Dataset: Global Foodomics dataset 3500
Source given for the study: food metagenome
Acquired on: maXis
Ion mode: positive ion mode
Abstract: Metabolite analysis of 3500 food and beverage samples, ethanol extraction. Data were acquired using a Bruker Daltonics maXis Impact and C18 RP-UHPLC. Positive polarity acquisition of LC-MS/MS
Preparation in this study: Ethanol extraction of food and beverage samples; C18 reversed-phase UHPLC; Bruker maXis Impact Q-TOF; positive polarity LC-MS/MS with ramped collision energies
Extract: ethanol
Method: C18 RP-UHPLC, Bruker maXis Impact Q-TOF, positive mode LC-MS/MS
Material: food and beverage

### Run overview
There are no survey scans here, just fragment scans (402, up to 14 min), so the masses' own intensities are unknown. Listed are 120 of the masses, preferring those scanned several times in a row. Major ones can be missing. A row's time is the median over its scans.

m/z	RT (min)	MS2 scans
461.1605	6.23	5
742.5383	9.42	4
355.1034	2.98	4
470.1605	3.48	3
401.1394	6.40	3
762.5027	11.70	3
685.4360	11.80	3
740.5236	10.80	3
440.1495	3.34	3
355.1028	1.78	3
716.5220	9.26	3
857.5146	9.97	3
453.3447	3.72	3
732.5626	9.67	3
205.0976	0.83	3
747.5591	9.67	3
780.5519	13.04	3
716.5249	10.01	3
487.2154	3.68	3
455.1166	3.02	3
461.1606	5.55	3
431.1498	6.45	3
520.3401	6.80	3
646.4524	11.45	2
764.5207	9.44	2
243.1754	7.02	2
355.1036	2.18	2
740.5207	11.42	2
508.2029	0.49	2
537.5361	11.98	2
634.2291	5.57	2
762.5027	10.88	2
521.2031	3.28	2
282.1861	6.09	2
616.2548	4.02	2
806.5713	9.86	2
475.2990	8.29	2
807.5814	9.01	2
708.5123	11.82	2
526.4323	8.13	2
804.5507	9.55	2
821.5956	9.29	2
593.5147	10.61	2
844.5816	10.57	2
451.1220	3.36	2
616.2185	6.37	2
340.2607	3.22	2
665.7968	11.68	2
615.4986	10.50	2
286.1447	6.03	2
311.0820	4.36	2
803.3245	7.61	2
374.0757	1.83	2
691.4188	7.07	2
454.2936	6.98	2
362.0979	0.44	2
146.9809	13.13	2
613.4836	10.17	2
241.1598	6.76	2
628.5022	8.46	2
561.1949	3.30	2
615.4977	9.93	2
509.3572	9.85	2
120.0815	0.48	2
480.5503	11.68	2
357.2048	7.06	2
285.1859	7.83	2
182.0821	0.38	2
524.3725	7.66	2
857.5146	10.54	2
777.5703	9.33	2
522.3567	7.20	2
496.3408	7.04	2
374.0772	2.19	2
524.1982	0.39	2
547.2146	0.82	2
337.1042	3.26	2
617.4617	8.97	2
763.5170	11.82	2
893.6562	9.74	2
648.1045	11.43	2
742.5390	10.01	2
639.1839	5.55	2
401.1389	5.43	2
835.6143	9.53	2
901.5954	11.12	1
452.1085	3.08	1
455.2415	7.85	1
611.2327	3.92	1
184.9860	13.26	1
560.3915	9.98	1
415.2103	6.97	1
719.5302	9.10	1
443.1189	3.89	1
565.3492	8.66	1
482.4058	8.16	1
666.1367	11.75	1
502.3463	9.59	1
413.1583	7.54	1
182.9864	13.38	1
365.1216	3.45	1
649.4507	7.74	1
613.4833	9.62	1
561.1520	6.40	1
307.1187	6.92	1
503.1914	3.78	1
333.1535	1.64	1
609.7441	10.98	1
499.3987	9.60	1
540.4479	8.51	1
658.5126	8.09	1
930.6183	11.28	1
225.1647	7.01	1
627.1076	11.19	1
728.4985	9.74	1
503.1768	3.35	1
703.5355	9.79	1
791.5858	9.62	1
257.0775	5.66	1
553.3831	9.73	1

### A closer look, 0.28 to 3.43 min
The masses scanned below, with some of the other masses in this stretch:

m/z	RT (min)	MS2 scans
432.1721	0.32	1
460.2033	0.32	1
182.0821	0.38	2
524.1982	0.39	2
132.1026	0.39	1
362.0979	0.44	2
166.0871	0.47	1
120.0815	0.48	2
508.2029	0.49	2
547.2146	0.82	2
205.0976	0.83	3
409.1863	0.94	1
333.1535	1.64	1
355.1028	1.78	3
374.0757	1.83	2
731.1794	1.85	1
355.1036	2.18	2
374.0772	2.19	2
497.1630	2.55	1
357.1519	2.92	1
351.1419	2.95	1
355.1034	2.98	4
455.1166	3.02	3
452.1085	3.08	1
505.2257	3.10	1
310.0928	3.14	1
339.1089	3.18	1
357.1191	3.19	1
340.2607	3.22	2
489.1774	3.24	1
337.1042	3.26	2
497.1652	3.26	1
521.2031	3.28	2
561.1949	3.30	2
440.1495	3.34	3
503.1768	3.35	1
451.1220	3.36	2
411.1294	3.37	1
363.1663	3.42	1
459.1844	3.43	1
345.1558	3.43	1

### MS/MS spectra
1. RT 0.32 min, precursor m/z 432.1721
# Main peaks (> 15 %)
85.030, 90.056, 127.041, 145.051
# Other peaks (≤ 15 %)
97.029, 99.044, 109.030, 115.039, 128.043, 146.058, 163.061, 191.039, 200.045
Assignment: Tentative composition C15H30NO13+.

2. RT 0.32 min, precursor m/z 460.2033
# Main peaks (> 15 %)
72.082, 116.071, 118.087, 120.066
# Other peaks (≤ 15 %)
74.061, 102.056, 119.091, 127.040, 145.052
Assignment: Fragments with one fitting formula: 120.066 C4H10NO3+, 118.087 C5H12NO2+, 116.071 C5H10NO2+. Formula candidates: C17H34NO13+, score 0.35.

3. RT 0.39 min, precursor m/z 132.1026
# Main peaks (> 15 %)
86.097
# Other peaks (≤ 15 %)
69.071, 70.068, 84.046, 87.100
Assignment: Tentatively Leucine, CC(C)CC(N)C(=O)O or a related isomer (C6H13NO2, [M+H]+). Estimated probability 0.63. Likely class: Carboxylic acids and derivatives.
Peak formulas, by exact mass: 86.097: C5H12N+ loss of CH2O2; 69.071: C5H9+ loss of CH5NO2

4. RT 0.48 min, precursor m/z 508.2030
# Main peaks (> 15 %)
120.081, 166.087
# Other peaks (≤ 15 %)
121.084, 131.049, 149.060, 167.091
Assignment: Tentative composition C21H34NO13+. Another ion of the same compound would help confirm this. Estimated probability 0.55.
Peak formulas, by exact mass: 166.087: C9H12NO2+; 149.060: C9H9O2+; 120.081: C8H10N+

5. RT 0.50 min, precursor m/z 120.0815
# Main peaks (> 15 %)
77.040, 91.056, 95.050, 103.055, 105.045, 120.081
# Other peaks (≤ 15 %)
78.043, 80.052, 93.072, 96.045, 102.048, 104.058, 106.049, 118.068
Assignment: Ion formula C8H10N+; adduct and structure open. This scan alone may not settle the call. Some main peaks are unassigned, so the spectrum may be mixed.

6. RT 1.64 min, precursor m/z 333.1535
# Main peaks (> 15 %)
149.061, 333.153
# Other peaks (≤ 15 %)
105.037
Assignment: [M+NH4]+ of C18H18O5, probably Diethylene glycol dibenzoate, O=C(OCCOCCOC(=O)c1ccccc1)c1ccccc1. The selected precursor is its M+1 isotope peak. Estimated probability 0.70.

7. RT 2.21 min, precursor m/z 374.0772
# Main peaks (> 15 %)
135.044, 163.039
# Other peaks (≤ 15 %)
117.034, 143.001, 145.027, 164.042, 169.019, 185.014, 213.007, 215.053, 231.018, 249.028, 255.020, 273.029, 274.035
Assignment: No confident match or formula.

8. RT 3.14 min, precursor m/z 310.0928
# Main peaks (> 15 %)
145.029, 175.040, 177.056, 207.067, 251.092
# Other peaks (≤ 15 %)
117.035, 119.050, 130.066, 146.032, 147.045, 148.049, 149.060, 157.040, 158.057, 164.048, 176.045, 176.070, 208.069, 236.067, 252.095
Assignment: Ion formula C14H16NO7+; adduct and structure open. This scan alone may not settle the call. Estimated probability 0.97.
Peak formulas, by exact mass: 251.092: C13H15O5+ loss of CHNO2; 207.067: C11H11O4+ loss of C3H5NO3; 177.056: C10H9O3+ loss of C4H7NO4; 175.040: C10H7O3+ loss of C4H9NO4; 149.060: C9H9O2+ loss of C5H7NO5; 147.045: C9H7O2+ loss of C5H9NO5; 145.029: C9H5O2+ loss of C5H11NO5; 119.050: C8H7O+ loss of C6H9NO6; 117.035: C8H5O+ loss of C6H11NO6

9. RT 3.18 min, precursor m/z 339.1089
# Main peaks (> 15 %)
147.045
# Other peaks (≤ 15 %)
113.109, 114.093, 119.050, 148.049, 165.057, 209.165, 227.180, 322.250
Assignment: Ion C16H19O8+, likely [M+H-H2O]+ of C16H20O9; structure open. Estimated probability 0.72. Likely class: Cinnamic acids and derivatives. This scan alone may not settle the call.
Possible structures for C16H20O9 [M+H-H2O]+ (probability): HY-N2723, COc1cc(C=CC(=O)OCC2OC(O)C(O)C(O)C2O)ccc1O (0.16); Feruloyl Hexoside, COc1cc(C=CC(=O)OC2OC(CO)C(O)C(O)C2O)ccc1O (0.11); something else (0.73)
Peak formulas, by exact mass: 147.045: C9H7O2+ loss of C7H12O6; 119.050: C8H7O+

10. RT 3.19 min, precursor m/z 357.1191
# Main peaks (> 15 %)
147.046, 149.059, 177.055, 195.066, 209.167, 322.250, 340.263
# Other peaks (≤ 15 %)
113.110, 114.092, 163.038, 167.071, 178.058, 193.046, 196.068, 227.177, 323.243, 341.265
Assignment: Tentative composition C16H21O9+. Another ion of the same compound would help confirm this. Estimated probability 0.70.
Peak formulas, by exact mass: 195.066: C10H11O4+ loss of C6H10O5; 177.055: C10H9O3+ loss of C6H12O6; 167.071: C9H11O3+ loss of C7H10O6

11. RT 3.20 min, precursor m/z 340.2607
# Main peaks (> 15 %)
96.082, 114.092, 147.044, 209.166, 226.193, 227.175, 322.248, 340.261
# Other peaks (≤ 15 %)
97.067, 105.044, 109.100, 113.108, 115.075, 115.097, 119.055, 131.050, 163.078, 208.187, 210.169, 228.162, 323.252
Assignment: Ion formula C18H34N3O3+; adduct and structure open. Estimated probability 0.99.
Peak formulas, by exact mass: 340.261: C18H34N3O3+ (precursor); 227.175: C12H23N2O2+ loss of C6H11NO; 226.193: C12H24N3O+ loss of C6H10O2; 209.166: C12H21N2O+ loss of C6H13NO2; 147.044: C9H7O2+; 131.050: C9H7O+; 114.092: C6H12NO+; 113.108: C6H13N2+; 96.082: C6H10N+

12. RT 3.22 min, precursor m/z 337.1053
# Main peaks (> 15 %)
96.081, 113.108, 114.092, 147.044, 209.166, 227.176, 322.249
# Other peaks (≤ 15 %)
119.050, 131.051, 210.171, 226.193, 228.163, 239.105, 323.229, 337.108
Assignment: Fragments with one fitting formula: 114.092 C6H12NO+, 113.108 C6H13N2+, 96.081 C6H10N+.

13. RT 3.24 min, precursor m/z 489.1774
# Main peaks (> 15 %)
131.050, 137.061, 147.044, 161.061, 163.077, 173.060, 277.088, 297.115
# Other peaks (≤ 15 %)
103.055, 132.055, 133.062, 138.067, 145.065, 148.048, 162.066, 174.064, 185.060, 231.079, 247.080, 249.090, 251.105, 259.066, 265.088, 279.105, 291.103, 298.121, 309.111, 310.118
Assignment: Ion formula C25H29O10+; adduct and structure open. Estimated probability 1.00.
Peak formulas, by exact mass: 297.115: C18H17O4+ loss of C7H12O6; 291.103: C19H15O3+ loss of C6H14O7; 277.088: C18H13O3+; 265.088: C17H13O3+; 259.066: C7H15O10+; 185.060: C12H9O2+; 173.060: C11H9O2+; 163.077: C10H11O2+; 161.061: C10H9O2+; 147.044: C9H7O2+; 145.065: C10H9O+; 137.061: C8H9O2+; 131.050: C9H7O+; 103.055: C8H7+

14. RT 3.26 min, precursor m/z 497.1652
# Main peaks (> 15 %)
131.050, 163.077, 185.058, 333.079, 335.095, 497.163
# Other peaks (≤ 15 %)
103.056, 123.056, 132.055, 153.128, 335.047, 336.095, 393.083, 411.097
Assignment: Ion C21H30NaO12+, likely [M+Na]+ of C21H30O12; structure open. Estimated probability 0.99. Likely class: Fatty Acyls.
Possible structures for C21H30O12 [M+Na]+ (probability): COc1cc(C=CCOC2OC(COC3OCC(O)(CO)C3O)C(O)C(O)C2O)ccc1O (0.14); something else (0.86)
Peak formulas, by exact mass: 497.163: C21H30NaO12+ (precursor); 335.095: C11H20NaO10+ loss of C10H10O2; 333.079: C11H18NaO10+ loss of C10H12O2; 185.058: C10H10NaO2+; 163.077: C10H11O2+; 153.128: C10H17O+; 131.050: C9H7O+

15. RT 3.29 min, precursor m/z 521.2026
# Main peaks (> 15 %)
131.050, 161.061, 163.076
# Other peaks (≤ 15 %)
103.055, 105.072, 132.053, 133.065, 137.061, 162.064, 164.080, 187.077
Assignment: Ion formula C26H33O11+; adduct and structure open. Estimated probability 1.00.
Peak formulas, by exact mass: 163.076: C10H11O2+; 161.061: C10H9O2+; 133.065: C9H9O+; 131.050: C9H7O+; 103.055: C8H7+

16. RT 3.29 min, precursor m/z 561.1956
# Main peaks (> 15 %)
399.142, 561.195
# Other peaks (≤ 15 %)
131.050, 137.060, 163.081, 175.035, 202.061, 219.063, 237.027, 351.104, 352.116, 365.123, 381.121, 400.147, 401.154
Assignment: Ion C26H34NaO12+, likely [M+Na]+ of C26H34O12; structure open. Estimated probability 0.99. Likely class: Lignan glycosides.
Possible structures for C26H34O12 [M+Na]+ (probability): Citrusin A, COc1cc(C=CCO)ccc1OC(CO)C(O)c1ccc(OC2OC(CO)C(O)C(O)C2O)c(OC)c1 (0.45); COc1cc(C(O)C(COC2OC(CO)C(O)C(O)C2O)Oc2ccc(C=CCO)cc2OC)ccc1O (0.04); COc1ccc(C=CCO)cc1OC(CO)C(O)c1ccc(OC2OC(CO)C(O)C(O)C2O)c(OC)c1 (0.03); something else (0.48)
Peak formulas, by exact mass: 561.195: C26H34NaO12+ (precursor); 399.142: C20H24NaO7+ loss of C6H10O5; 381.121: C18H21O9+ loss of C8H13NaO3; 219.063: C10H12NaO4+; 202.061: C10H11NaO3+•; 137.060: C8H9O2+; 131.050: C9H7O+

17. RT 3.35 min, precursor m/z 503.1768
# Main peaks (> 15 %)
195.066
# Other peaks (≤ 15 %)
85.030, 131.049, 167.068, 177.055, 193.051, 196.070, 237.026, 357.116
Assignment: Ion formula C22H31O13+; adduct and structure open. Estimated probability 0.99.
Peak formulas, by exact mass: 195.066: C10H11O4+; 193.051: C10H9O4+; 177.055: C10H9O3+

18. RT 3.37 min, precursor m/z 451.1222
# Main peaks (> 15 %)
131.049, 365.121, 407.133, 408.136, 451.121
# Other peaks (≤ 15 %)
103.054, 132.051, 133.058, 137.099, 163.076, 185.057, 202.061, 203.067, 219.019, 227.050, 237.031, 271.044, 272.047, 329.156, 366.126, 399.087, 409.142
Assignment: Ion C19H24NaO11+, likely [M+Na]+ of C19H24O11; structure open. Estimated probability 0.90.
Possible structures for C19H24O11 [M+Na]+ (probability): COc1cc(C=CCO)ccc1OC1OC(COC(=O)CC(=O)O)C(O)C(O)C1O (in silico) (0.19); something else (0.81)
Peak formulas, by exact mass: 451.121: C19H24NaO11+ (precursor); 407.133: C18H24NaO9+ loss of CO2; 365.121: C16H22NaO8+ loss of C3H2O3; 271.044: C9H12NaO8+ loss of C10H12O3; 202.061: C10H11NaO3+•; 163.076: C10H11O2+; 131.049: C9H7O+; 103.054: C8H7+

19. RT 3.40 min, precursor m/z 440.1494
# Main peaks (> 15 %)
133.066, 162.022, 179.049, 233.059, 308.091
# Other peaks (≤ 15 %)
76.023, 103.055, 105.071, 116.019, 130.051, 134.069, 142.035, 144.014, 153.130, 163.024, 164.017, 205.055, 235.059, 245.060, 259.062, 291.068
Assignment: Ion C19H26N3O7S+, likely [M+H]+ of C19H25N3O7S; structure open. Estimated probability 0.98.
Possible structures for C19H25N3O7S [M+H]+ (probability): O=C(O)CNC(=O)C(CS)NC(=O)CCC(NCC=Cc1ccc(O)cc1)C(=O)O (in silico) (0.18); NC(CCC(=O)NC(CSC(CC=O)c1ccccc1)C(=O)NCC(=O)O)C(=O)O (0.13); NC(CCC(=O)NC(CSCC=Cc1ccc(O)cc1)C(=O)NCC(=O)O)C(=O)O (0.09); something else (0.60)
Peak formulas, by exact mass: 235.059: C16H11S+; 205.055: C8H13O4S+; 179.049: C5H11N2O3S+; 142.035: C2H8NO6+; 133.066: C9H9O+; 130.051: C5H8NO3+

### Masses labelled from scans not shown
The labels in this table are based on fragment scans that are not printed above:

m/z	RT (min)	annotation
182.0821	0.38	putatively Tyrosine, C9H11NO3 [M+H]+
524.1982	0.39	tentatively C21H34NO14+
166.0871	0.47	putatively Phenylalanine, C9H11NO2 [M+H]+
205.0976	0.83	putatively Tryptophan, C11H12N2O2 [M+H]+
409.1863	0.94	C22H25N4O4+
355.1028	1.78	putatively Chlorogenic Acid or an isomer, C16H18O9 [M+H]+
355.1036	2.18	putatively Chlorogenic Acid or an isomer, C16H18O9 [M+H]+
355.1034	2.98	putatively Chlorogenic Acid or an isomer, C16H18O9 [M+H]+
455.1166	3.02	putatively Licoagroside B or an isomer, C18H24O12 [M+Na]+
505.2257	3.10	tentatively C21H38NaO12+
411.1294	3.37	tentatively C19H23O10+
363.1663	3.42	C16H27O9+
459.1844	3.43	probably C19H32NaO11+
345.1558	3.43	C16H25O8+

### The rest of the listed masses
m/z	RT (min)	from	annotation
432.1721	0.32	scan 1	tentatively C15H30NO13+
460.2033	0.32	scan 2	unassigned
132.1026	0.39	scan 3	tentatively Leucine or an isomer, C6H13NO2 [M+H]+
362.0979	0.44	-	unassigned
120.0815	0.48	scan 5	probably C8H10N+ (the spectrum may be mixed)
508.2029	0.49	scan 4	tentatively C21H34NO13+
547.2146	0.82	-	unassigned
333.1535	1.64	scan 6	perhaps an isotope peak of C18H22NO5+
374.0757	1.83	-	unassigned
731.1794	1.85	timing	probably [2M+Na]+ of the molecule that gives 355.1028 (putatively Chlorogenic Acid or an isomer)
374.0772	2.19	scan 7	unassigned
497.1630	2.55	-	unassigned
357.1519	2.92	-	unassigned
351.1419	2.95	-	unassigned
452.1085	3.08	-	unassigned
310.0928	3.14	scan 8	probably C14H16NO7+
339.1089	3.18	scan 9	probably C16H20O9 [M+H-H2O]+
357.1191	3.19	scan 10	tentatively C16H21O9+
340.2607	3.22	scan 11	C18H34N3O3+
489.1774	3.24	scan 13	C25H29O10+
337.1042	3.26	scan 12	unassigned
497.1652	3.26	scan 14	probably C21H30O12 [M+Na]+
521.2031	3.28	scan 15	C26H33O11+
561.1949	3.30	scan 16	probably C26H34O12 [M+Na]+
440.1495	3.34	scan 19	probably C19H25N3O7S [M+H]+
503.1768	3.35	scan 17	C22H31O13+
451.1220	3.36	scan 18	probably C19H24O11 [M+Na]+

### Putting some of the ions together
- At 1.78 min, 2 masses probably come from one molecule, putatively Chlorogenic Acid or an isomer (C16H18O9): 355.1028 [M+H]+ and 731.1794 [2M+Na]+.